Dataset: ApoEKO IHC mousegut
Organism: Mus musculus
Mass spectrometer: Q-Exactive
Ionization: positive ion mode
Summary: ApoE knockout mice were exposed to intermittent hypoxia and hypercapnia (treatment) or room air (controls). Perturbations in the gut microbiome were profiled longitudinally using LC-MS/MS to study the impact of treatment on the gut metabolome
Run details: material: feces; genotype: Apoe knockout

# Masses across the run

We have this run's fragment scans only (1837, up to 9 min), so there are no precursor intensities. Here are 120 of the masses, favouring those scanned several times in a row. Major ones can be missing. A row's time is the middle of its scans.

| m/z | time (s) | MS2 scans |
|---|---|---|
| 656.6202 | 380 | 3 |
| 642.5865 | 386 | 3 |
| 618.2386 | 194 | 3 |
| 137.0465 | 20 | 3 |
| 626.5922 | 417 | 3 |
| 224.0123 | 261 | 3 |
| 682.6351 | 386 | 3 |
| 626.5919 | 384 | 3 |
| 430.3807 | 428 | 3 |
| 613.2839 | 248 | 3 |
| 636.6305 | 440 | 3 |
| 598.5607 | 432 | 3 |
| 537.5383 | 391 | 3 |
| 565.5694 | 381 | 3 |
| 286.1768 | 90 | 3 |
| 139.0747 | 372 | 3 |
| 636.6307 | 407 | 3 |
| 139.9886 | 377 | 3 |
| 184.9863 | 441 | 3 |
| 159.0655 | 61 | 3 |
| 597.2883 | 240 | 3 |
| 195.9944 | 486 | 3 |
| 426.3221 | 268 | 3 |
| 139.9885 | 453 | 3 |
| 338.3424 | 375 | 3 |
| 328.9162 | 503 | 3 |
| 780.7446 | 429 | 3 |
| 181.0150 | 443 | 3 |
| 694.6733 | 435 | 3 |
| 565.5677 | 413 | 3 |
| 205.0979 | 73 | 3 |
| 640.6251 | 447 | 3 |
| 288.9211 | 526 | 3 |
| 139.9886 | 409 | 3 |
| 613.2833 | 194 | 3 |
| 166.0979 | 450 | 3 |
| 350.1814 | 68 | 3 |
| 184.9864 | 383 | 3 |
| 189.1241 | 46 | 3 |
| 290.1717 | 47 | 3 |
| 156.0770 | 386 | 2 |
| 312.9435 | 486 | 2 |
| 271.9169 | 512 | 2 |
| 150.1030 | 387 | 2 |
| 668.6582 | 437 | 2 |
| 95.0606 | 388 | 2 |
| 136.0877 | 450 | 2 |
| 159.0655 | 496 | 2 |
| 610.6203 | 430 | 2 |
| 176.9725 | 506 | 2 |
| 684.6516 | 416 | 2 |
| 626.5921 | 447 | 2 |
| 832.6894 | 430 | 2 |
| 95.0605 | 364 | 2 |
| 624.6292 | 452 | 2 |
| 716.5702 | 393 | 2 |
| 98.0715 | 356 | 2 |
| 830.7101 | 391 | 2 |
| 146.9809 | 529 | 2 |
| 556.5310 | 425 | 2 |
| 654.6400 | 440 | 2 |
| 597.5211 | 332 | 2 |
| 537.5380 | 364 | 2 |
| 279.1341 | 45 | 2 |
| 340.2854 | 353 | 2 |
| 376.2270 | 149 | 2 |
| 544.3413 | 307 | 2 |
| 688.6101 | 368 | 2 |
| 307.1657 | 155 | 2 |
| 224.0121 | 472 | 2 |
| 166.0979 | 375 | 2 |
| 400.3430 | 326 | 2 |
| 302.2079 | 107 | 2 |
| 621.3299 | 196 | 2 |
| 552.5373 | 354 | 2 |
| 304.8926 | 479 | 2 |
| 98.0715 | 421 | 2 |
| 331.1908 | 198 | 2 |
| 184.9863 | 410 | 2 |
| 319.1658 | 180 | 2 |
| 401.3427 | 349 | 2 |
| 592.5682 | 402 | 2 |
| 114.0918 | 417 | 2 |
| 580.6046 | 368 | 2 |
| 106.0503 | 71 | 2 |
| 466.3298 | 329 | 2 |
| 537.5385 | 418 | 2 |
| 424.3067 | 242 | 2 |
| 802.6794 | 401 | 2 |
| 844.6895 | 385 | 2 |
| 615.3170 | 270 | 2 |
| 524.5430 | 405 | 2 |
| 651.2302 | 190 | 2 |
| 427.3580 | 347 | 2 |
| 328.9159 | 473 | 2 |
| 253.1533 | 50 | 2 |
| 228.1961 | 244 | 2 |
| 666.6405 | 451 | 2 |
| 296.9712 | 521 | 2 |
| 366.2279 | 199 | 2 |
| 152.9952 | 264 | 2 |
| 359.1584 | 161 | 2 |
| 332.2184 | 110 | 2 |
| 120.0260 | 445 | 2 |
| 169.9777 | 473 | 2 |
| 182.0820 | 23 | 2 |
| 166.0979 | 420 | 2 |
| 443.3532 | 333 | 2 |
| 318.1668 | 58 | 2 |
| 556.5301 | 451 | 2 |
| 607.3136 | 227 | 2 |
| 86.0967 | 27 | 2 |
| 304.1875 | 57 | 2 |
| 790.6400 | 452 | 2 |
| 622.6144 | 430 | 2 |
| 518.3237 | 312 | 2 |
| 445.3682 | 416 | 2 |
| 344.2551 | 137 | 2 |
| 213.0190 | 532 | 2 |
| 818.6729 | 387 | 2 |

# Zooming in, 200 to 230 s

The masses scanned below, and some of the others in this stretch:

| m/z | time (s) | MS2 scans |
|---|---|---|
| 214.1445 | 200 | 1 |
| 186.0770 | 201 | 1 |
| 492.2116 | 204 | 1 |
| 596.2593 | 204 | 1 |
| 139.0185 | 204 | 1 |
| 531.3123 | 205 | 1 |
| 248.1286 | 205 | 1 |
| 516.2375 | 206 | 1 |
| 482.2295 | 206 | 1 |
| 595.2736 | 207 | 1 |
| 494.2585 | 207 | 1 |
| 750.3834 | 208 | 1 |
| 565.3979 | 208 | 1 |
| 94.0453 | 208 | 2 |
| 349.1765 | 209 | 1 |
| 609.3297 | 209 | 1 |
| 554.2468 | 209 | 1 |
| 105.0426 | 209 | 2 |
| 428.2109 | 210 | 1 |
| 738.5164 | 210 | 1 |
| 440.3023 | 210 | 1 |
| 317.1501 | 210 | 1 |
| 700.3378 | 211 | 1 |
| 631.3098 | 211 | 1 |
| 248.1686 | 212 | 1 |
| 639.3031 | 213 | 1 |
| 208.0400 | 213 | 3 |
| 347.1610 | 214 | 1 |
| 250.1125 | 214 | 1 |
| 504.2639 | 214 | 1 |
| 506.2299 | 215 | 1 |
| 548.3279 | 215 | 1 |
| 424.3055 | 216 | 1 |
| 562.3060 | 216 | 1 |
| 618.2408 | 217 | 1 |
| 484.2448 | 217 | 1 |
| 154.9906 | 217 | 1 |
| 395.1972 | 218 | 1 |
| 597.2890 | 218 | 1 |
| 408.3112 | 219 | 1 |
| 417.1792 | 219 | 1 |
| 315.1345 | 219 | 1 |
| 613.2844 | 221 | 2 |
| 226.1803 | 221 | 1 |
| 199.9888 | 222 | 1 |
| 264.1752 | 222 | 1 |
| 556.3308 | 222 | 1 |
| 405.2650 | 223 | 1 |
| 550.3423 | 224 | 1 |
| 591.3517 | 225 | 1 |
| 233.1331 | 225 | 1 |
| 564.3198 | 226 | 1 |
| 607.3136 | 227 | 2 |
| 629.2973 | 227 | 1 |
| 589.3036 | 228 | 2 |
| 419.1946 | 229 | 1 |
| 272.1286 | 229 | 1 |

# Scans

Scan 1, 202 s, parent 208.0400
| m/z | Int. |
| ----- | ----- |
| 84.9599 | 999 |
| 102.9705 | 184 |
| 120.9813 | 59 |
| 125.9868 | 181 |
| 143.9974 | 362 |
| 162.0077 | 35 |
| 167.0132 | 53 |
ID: Reads as calcium adduct ion (CaC7H10N3O2+). (p = 0.80)

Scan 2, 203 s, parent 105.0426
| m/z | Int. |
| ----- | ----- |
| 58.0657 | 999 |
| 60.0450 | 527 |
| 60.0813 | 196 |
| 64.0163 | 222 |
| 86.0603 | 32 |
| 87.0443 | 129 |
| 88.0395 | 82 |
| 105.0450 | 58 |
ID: Ion formula C4H6N2Na+; adduct and structure open. This ion alone may not settle the call.

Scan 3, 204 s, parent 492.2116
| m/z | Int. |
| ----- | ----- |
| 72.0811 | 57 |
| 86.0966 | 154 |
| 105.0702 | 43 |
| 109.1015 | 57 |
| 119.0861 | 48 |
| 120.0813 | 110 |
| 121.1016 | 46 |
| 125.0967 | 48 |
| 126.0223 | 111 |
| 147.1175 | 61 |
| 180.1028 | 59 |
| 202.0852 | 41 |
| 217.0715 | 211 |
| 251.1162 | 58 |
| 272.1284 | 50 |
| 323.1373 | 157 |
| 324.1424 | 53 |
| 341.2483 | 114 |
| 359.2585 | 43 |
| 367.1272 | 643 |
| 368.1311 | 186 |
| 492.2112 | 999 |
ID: By mass alone: 147.1175 C11H15+, 125.0967 C8H13O+, 121.1016 C9H13+, 120.0813 C8H10N+, 119.0861 C9H11+, 109.1015 C8H13+, 105.0702 C8H9+, 86.0966 C5H12N+, 72.0811 C4H10N+.

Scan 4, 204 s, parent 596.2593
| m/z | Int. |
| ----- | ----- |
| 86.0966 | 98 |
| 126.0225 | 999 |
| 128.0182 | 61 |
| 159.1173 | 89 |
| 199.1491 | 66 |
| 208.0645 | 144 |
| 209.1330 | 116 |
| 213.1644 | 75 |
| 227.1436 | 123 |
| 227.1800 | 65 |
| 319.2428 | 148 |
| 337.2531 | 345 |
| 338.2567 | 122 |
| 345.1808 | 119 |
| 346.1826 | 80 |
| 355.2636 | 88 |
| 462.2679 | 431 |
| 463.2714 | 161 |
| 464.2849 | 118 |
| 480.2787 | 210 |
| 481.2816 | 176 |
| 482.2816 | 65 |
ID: Tentatively 3-Sulfocholyltaurine, CC(CCC(=O)NCCS(=O)(=O)O)C1CCC2C3C(O)CC4CC(OS(=O)(=O)O)CCC4(C)C3CC(O)C12C or a related isomer (C26H45NO10S2, [M+H]+). (p = 0.51). Likely class: Steroids and steroid derivatives.
Annotated peaks: 481.2816 = C26H41O8+; 464.2849 = C22H42NO9+ (C4H4OS2 lost); 355.2636 = C24H35O2+; 337.2531 = C24H33O+; 319.2428 = C24H31+; 227.1800 = C17H23+; 227.1436 = C16H19O+; 213.1644 = C16H21+; 209.1330 = C16H17+; 208.0645 = C7H14NO4S+; 199.1491 = C15H19+; 159.1173 = C12H15+; 126.0225 = C2H8NO3S+; 86.0966 = C5H12N+
Candidates for C26H45NO10S2 [M+H]+, with the chance of each: 3-Sulfocholyltaurine, CC(CCC(=O)NCCS(=O)(=O)O)C1CCC2C3C(O)CC4CC(OS(=O)(=O)O)CCC4(C)C3CC(O)C12C: 0.14; CC(CCC(=O)NCCS(=O)(=O)O)C1CCC2C3C(OS(=O)(=O)O)CC4CC(O)CCC4(C)C3CC(O)C12C: 0.06; CC(CCC(=O)NCCS(=O)(=O)O)C1CCC2C3C(OS(=O)(=O)O)C(O)C4CC(O)CCC4(C)C3CCC12C: 0.03; not listed: 0.77

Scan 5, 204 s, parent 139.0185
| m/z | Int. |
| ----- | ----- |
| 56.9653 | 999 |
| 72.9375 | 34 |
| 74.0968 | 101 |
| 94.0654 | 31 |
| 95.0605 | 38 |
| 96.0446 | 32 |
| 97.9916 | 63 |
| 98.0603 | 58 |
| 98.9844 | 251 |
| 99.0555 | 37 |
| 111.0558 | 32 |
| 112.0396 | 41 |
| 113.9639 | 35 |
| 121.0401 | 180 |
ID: Unassigned.

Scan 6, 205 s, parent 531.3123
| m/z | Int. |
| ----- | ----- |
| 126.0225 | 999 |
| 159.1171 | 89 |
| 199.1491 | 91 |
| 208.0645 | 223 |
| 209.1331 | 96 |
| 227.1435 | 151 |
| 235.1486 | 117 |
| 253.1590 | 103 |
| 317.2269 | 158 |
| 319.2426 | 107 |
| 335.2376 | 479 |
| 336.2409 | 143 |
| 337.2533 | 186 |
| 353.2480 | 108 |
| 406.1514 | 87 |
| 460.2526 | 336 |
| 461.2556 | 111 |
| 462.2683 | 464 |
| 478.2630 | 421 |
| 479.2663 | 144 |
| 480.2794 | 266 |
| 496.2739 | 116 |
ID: Tentative composition C26H47N2O7S+. (p = 0.67). Likely class: Steroids and steroid derivatives.
Annotated peaks: 496.2739 = C26H42NO6S+ (H2O + NH3 lost); 478.2630 = C26H40NO5S+ (2 H2O + NH3 lost); 460.2526 = C26H38NO4S+; 227.1435 = C16H19O+; 208.0645 = C7H14NO4S+; 199.1491 = C15H19+; 159.1171 = C12H15+; 126.0225 = C2H8NO3S+
Candidates for C26H43NO7S [M+NH4]+, with the chance of each: CC(CCC(=O)NCCS(=O)(=O)O)C1CCC2C3C(=O)C(O)C4CC(O)CCC4(C)C3CCC12C (in silico): 0.14; not listed: 0.86

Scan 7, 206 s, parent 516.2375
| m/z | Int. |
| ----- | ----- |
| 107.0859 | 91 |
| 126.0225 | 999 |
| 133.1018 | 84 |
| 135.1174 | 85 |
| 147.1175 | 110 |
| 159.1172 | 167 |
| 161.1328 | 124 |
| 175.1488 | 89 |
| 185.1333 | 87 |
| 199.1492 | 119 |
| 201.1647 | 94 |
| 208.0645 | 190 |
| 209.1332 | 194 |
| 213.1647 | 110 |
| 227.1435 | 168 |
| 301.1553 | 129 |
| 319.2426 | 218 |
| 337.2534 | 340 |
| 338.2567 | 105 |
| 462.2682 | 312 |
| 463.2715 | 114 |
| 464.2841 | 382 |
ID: Tentative composition C26H39NNaO6S+. This ion alone may not settle the call. (p = 0.76).
Annotated peaks: 337.2534 = C24H33O+ (C2H6NNaO5S lost); 227.1435 = C16H19O+; 213.1647 = C16H21+; 208.0645 = C7H14NO4S+; 201.1647 = C15H21+; 199.1492 = C15H19+; 185.1333 = C14H17+; 175.1488 = C13H19+; 161.1328 = C12H17+; 159.1172 = C12H15+; 147.1175 = C11H15+; 135.1174 = C10H15+; 133.1018 = C10H13+; 126.0225 = C2H8NO3S+; 107.0859 = C8H11+

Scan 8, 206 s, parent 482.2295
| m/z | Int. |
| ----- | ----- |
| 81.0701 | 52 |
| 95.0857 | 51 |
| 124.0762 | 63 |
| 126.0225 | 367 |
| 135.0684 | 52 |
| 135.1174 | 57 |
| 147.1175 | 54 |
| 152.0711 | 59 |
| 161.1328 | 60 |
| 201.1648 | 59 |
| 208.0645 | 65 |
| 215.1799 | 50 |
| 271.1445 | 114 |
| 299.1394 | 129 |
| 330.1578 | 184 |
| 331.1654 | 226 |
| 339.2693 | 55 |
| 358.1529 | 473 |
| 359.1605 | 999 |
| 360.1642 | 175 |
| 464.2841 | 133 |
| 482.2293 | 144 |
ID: By mass alone: 161.1328 C12H17+, 152.0711 C8H10NO2+, 147.1175 C11H15+, 135.1174 C10H15+, 124.0762 C7H10NO+, 95.0857 C7H11+, 81.0701 C6H9+.

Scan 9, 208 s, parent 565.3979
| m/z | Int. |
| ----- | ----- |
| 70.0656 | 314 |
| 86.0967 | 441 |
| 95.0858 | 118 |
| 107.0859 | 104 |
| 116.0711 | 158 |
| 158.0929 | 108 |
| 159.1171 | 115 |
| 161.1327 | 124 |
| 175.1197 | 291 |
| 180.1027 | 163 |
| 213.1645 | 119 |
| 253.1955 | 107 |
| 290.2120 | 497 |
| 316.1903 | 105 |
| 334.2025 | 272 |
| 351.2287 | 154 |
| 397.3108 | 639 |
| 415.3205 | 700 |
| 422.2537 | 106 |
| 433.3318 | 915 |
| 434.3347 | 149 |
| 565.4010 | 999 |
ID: By mass alone: 161.1327 C12H17+, 159.1171 C12H15+, 158.0929 C6H12N3O2+, 116.0711 C5H10NO2+, 107.0859 C8H11+, 95.0858 C7H11+, 86.0967 C5H12N+, 70.0656 C4H8N+. Candidate ion formulas, none certain: C30H53N4O6+ 0.12.

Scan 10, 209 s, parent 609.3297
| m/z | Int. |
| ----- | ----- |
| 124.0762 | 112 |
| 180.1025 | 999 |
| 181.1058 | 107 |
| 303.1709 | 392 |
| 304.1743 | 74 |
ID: Tentative composition C33H45N4O7+. (p = 0.87). Likely class: Tetrapyrroles and derivatives.
Annotated peaks: 303.1709 = C17H23N2O3+; 180.1025 = C10H14NO2+; 124.0762 = C7H10NO+

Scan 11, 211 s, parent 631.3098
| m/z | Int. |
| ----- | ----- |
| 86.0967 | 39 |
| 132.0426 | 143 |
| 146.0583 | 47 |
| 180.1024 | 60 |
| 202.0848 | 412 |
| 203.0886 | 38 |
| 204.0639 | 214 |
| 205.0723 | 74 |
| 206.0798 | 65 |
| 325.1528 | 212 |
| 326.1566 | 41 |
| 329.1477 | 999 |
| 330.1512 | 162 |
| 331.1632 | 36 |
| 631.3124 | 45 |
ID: Tentative composition C33H44N4NaO7+. (p = 0.51).
Annotated peaks: 631.3124 = C33H44N4NaO7+ precursor; 206.0798 = C9H13NNaO3+; 204.0639 = C9H11NNaO3+; 202.0848 = C10H13NNaO2+; 180.1024 = C10H14NO2+; 146.0583 = C7H9NNaO+; 132.0426 = C6H7NNaO+
Candidates for C33H44N4O7 [M+Na]+, with the chance of each: CCC1=C(C)C(Cc2[nH]c(Cc3[nH]c(CC4NC(=O)C(C)=C4CCO)c(C)c3CCC(=O)O)c(CCC(=O)O)c2C)NC1=O: 0.25; not listed: 0.75

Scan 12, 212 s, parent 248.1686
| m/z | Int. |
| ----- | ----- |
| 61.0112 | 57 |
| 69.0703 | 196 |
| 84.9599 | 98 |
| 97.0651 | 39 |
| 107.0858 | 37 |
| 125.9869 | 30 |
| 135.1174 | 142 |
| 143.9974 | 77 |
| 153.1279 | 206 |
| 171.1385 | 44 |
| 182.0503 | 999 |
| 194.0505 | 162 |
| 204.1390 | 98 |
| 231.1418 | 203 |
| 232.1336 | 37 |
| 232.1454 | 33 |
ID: Neutral losses: NH3 to 231.1418. By mass alone: 69.0703 C5H9+.

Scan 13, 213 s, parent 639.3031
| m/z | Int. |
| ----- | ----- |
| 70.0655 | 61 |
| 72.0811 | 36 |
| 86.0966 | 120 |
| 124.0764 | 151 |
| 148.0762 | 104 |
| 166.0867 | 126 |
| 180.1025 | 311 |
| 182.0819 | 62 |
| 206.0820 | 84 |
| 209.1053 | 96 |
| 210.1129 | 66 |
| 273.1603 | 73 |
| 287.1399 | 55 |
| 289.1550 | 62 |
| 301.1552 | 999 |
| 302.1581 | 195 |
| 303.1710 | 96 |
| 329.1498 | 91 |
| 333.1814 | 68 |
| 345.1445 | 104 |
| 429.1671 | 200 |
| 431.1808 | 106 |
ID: By mass alone: 124.0764 C7H10NO+, 86.0966 C5H12N+, 70.0655 C4H8N+.

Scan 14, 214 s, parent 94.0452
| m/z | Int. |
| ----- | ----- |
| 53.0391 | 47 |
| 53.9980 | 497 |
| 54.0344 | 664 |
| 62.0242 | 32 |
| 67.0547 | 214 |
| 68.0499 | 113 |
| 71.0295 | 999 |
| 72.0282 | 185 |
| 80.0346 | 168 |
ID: No annotation.

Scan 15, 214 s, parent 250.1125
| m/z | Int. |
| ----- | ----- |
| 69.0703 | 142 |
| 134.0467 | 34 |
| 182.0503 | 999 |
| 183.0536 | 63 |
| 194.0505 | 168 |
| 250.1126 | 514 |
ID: [M+H]+ of C11H15N5S; best candidate, uncertain: N-(3-methylbut-2-enyl)-2-methylsulfanyl-7H-purin-6-amine, CSc1nc(NCC=C(C)C)c2[nH]cnc2n1. (p = 0.69). Likely class: Imidazopyrimidines.
Annotated peaks: 250.1126 = C11H16N5S+ precursor; 194.0505 = C7H8N5S+ (C4H8 lost); 182.0503 = C6H8N5S+ (C5H8 lost); 69.0703 = C5H9+ (C6H7N5S lost)
Candidates for C11H15N5S [M+H]+, with the chance of each: N-(3-methylbut-2-enyl)-2-methylsulfanyl-7H-purin-6-amine, CSc1nc(NCC=C(C)C)c2[nH]cnc2n1: 0.69; not listed: 0.31

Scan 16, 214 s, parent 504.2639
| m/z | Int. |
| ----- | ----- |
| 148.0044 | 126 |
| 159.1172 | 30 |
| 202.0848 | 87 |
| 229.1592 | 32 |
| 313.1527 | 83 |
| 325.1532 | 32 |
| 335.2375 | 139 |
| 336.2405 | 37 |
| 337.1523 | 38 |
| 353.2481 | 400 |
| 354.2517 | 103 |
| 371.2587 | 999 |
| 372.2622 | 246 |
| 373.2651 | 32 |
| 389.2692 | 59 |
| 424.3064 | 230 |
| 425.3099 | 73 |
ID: Tentative composition C24H42NO8S+.

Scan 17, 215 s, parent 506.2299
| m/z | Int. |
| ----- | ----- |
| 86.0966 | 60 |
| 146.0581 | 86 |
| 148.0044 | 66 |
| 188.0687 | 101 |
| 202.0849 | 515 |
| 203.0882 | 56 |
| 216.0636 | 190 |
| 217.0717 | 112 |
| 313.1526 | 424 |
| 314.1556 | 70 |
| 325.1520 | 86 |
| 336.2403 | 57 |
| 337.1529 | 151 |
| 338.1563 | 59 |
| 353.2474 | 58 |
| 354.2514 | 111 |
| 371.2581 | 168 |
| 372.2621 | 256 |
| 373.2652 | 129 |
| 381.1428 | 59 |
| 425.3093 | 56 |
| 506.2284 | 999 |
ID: Likely formula C26H33N3O6 ([M+Na]+, ion C26H33N3NaO6+). (p = 0.86).
Annotated peaks: 506.2284 = C26H33N3NaO6+ precursor; 381.1428 = C19H22N2NaO5+ (C7H11NO lost); 337.1529 = C18H22N2NaO3+ (C8H11NO3 lost); 325.1520 = C17H22N2NaO3+ (C9H11NO3 lost); 313.1526 = C16H22N2NaO3+ (C10H11NO3 lost); 217.0717 = C9H13O6+; 216.0636 = C10H11NNaO3+; 202.0849 = C10H13NNaO2+; 188.0687 = C9H11NNaO2+; 146.0581 = C7H9NNaO+; 86.0966 = C5H12N+

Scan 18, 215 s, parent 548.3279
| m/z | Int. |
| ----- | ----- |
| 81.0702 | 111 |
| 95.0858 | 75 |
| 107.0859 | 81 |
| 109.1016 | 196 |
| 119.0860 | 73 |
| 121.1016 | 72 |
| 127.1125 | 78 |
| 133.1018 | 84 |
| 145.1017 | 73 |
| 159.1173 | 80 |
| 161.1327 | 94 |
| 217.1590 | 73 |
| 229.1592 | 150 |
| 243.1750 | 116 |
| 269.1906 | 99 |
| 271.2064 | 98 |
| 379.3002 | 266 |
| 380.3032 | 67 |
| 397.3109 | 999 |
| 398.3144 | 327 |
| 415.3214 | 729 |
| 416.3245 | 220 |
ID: Likely formula C27H46O8S ([M+NH4]+, ion C27H50NO8S+).

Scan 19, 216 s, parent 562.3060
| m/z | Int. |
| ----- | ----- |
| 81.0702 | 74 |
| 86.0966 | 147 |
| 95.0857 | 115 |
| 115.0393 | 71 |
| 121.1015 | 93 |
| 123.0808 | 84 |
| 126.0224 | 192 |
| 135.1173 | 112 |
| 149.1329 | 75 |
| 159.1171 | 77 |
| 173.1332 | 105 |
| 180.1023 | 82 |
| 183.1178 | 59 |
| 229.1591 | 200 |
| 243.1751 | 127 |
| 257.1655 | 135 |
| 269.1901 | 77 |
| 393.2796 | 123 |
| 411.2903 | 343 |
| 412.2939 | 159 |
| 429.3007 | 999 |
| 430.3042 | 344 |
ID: Likely formula C27H44O9S ([M+NH4]+, ion C27H48NO9S+).

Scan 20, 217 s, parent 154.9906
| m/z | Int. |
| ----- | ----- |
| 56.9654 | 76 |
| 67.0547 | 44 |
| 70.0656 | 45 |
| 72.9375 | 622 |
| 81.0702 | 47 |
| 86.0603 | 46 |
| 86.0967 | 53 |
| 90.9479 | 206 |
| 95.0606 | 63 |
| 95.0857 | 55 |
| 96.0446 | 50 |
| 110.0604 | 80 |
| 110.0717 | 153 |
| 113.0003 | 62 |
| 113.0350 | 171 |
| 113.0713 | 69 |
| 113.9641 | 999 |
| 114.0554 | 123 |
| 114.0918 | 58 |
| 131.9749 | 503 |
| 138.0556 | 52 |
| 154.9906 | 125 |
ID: Likely inorganic or metal-containing ion. (p = 0.80)

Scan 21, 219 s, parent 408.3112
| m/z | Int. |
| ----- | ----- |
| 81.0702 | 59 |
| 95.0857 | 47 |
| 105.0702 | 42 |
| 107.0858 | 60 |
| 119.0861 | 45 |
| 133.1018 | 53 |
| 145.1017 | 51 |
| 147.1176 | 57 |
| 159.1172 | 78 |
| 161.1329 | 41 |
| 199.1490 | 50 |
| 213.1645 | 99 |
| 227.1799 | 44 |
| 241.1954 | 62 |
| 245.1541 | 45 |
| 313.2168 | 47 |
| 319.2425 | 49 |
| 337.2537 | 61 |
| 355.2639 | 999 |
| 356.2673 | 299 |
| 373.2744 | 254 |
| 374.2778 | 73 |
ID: Tentatively 7alpha-hydroxy-3-oxo-5beta-cholan-24-oate, CC(CCC(=O)O)C1CCC2C3C(O)CC4CC(=O)CCC4(C)C3CCC12C or a related isomer (C24H38O4, [M+NH4]+). (p = 0.68). Likely class: Steroids and steroid derivatives.
Annotated peaks: 373.2744 = C24H37O3+ (H2O + NH3 lost); 355.2639 = C24H35O2+ (2 H2O + NH3 lost); 337.2537 = C24H33O+; 319.2425 = C24H31+; 313.2168 = C21H29O2+; 213.1645 = C16H21+; 199.1490 = C15H19+; 161.1329 = C12H17+; 159.1172 = C12H15+; 147.1176 = C11H15+; 145.1017 = C11H13+; 133.1018 = C10H13+; 119.0861 = C9H11+; 107.0858 = C8H11+; 105.0702 = C8H9+; 95.0857 = C7H11+; 81.0702 = C6H9+

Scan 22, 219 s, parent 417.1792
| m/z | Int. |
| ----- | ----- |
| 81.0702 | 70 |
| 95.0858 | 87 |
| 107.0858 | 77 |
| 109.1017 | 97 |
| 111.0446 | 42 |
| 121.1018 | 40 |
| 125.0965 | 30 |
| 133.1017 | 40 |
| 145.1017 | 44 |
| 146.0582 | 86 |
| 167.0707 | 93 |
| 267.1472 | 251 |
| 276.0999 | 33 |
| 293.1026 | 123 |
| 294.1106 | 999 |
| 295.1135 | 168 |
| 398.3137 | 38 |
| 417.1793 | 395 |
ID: Tentative composition C23H26N2NaO4+. This ion alone may not settle the call. (p = 0.80).
Annotated peaks: 417.1793 = C23H26N2NaO4+ precursor; 294.1106 = C16H17NNaO3+ (C7H9NO lost); 293.1026 = C16H16NNaO3+•; 267.1472 = C15H20N2NaO+ (C8H6O3 lost); 167.0707 = C9H11O3+; 146.0582 = C7H9NNaO+; 145.1017 = C11H13+; 133.1017 = C10H13+; 121.1018 = C9H13+; 111.0446 = C6H7O2+; 109.1017 = C8H13+; 107.0858 = C8H11+; 95.0858 = C7H11+; 81.0702 = C6H9+

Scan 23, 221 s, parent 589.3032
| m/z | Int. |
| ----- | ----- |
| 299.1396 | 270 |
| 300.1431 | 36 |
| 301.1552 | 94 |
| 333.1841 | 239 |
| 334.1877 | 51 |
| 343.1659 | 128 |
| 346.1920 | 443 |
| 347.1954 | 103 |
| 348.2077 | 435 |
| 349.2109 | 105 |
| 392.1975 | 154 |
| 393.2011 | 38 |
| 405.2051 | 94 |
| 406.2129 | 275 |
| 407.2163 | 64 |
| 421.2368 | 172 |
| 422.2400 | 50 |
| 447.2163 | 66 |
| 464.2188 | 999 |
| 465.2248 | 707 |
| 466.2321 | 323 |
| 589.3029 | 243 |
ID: Likely formula C33H40N4O6 ([M+H]+, ion C33H41N4O6+). (p = 0.83). Likely class: Tetrapyrroles and derivatives.
Annotated peaks: 589.3029 = C33H41N4O6+ precursor; 464.2188 = C26H30N3O5+ (C7H11NO lost); 421.2368 = C25H31N3O3+•; 406.2129 = C24H28N3O3+ (C9H13NO3 lost); 392.1975 = C23H26N3O3+ (C10H15NO3 lost); 348.2077 = C22H26N3O+; 346.1920 = C22H24N3O+; 343.1659 = C19H23N2O4+; 333.1841 = C21H23N3O+•; 301.1552 = C17H21N2O3+; 299.1396 = C17H19N2O3+
Candidates for C33H40N4O6 [M+H]+, with the chance of each: CC=C1C(=CC2=NC(=Cc3[nH]c(CC4NC(=O)C(CC)=C4C)c(C)c3CCC(=O)O)C(CCC(=O)O)=C2C)NC(=O)C1C (in silico): 0.10; not listed: 0.90

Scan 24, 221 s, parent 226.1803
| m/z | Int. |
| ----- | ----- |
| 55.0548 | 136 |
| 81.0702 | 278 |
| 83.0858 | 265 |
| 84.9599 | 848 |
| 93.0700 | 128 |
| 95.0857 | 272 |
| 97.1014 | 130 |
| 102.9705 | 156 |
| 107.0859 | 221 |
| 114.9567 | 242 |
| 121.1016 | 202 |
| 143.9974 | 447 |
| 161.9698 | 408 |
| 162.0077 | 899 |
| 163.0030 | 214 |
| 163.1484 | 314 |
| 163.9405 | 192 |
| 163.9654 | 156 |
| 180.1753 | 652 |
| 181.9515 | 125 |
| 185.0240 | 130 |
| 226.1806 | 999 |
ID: Tentative composition C13H24NO2+. Some main peaks are unassigned, so the spectrum may be mixed.

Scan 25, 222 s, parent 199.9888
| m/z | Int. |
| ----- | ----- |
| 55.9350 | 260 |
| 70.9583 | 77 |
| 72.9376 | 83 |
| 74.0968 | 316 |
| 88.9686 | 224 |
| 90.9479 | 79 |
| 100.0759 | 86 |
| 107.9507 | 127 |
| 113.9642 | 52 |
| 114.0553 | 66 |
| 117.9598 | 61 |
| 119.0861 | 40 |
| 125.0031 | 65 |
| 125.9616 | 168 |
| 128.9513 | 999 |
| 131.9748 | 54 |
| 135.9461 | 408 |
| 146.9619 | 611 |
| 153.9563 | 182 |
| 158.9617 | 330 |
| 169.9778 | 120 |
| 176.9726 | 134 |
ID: Likely inorganic or metal-containing ion. (p = 0.80)

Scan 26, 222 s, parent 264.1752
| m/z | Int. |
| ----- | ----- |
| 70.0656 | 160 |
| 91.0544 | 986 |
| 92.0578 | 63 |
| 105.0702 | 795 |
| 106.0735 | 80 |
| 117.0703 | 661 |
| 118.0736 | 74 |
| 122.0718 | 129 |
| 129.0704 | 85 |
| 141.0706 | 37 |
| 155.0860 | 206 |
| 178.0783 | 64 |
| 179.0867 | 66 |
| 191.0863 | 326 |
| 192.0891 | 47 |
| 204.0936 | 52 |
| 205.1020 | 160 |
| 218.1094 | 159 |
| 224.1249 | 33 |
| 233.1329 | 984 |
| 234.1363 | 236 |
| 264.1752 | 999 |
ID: [M+H]+ of C19H21N, probably Nortriptyline, CNCCC=C1c2ccccc2CCc2ccccc21. (p = 0.74). Likely class: Dibenzocycloheptenes.
Annotated peaks: 264.1752 = C19H22N+ precursor; 233.1329 = C18H17+ (CH5N lost); 218.1094 = C17H14+•; 205.1020 = C16H13+ from *C=C1c2ccccc2CCc2ccccc21; 191.0863 = C15H11+ (C4H11N lost); 179.0867 = C14H11+ (C5H11N lost); 155.0860 = C12H11+ (C7H11N lost); 129.0704 = C10H9+ (C9H13N lost); 117.0703 = C9H9+ (C10H13N lost); 105.0702 = C8H9+ (C11H13N lost); 91.0544 = C7H7+ benzyl/tropylium; 70.0656 = C4H8N+ (C15H14 lost)
Candidates for C19H21N [M+H]+, with the chance of each: Nortriptyline, CNCCC=C1c2ccccc2CCc2ccccc21: 0.74; not listed: 0.26

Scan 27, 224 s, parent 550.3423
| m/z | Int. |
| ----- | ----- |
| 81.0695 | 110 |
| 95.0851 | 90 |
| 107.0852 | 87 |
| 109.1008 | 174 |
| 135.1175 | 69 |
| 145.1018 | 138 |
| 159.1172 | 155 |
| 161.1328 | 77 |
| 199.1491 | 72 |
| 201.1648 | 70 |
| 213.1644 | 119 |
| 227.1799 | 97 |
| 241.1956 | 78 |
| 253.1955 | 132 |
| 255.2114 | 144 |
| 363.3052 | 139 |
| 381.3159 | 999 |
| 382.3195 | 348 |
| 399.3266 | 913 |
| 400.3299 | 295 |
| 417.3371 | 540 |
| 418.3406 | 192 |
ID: Likely formula C27H48O8S ([M+NH4]+, ion C27H52NO8S+).

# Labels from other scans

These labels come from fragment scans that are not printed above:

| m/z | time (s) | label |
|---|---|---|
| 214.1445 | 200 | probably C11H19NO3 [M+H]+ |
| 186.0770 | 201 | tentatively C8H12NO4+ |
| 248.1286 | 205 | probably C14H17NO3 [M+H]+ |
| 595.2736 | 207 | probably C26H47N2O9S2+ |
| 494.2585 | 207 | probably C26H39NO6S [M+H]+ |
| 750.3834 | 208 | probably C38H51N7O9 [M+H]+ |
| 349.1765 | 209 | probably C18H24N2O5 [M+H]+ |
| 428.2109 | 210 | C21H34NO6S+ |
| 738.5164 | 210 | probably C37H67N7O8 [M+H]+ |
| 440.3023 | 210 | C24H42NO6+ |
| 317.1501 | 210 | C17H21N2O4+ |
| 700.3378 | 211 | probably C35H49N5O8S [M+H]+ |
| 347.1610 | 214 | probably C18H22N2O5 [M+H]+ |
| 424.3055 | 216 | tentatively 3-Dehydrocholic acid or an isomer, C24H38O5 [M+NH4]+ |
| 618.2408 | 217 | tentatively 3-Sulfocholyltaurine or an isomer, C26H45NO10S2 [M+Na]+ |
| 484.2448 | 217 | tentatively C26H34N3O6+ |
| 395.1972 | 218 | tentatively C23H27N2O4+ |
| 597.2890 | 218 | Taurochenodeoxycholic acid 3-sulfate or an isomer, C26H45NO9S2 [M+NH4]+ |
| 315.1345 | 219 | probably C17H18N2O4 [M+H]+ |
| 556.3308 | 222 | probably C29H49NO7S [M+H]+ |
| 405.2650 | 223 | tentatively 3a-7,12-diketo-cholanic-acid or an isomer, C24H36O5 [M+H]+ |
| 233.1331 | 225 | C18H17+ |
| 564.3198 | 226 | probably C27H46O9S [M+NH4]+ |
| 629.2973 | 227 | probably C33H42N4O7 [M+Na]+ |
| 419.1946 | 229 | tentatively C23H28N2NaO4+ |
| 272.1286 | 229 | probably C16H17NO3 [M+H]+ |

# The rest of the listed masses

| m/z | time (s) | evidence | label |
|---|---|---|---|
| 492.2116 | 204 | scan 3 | not assigned |
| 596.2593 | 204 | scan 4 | tentatively 3-Sulfocholyltaurine or an isomer, C26H45NO10S2 [M+H]+ |
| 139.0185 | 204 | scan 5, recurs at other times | not assigned (perhaps background, or a peak's tail) |
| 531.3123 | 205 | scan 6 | tentatively C26H47N2O7S+ |
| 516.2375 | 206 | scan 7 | tentatively C26H39NNaO6S+ |
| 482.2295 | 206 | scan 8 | not assigned |
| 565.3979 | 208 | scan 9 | not assigned |
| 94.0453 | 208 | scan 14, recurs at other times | not assigned (perhaps background, or a peak's tail) |
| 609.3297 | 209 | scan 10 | tentatively C33H45N4O7+ |
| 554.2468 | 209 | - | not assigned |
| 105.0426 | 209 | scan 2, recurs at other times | probably C4H6N2Na+ (perhaps background, or a peak's tail) |
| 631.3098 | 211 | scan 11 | tentatively C33H44N4NaO7+ |
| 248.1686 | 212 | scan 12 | not assigned |
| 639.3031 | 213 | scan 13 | not assigned |
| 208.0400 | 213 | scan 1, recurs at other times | probably a calcium adduct ion (perhaps background, or a peak's tail) |
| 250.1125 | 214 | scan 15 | tentatively N-(3-methylbut-2-enyl)-2-methylsulfanyl-7H-purin-6-amine, C11H15N5S [M+H]+ |
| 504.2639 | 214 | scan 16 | tentatively C24H42NO8S+ |
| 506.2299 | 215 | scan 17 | probably C26H33N3O6 [M+Na]+ |
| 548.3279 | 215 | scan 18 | probably C27H46O8S [M+NH4]+ |
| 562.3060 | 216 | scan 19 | probably C27H44O9S [M+NH4]+ |
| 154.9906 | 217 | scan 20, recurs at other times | probably an inorganic or metal-containing ion (perhaps background, or a peak's tail) |
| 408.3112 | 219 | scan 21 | tentatively 7alpha-hydroxy-3-oxo-5beta-cholan-24-oate or an isomer, C24H38O4 [M+NH4]+ |
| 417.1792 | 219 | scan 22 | tentatively C23H26N2NaO4+ |
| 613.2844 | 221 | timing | probably [M+NH4]+ of the molecule that gives 618.2408 (tentatively 3-Sulfocholyltaurine or an isomer) |
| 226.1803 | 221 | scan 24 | tentatively C13H24NO2+ (the spectrum may be mixed) |
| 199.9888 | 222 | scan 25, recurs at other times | probably an inorganic or metal-containing ion (perhaps background, or a peak's tail) |
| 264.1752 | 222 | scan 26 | likely Nortriptyline, C19H21N [M+H]+ |
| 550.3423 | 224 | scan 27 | probably C27H48O8S [M+NH4]+ |
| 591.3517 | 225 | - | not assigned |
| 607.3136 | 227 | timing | probably [M+H]+ of the molecule that gives 629.2973 (C33H42N4O7) |
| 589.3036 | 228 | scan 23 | probably C33H40N4O6 [M+H]+ |

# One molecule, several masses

- At 217 s, 2 masses probably come from one molecule, tentatively 3-Sulfocholyltaurine or an isomer (C26H45NO10S2): 618.2408 [M+Na]+ and 613.2844 [M+NH4]+.
- At 227 s, 2 masses probably come from one molecule, C33H42N4O7: 629.2973 [M+Na]+ and 607.3136 [M+H]+.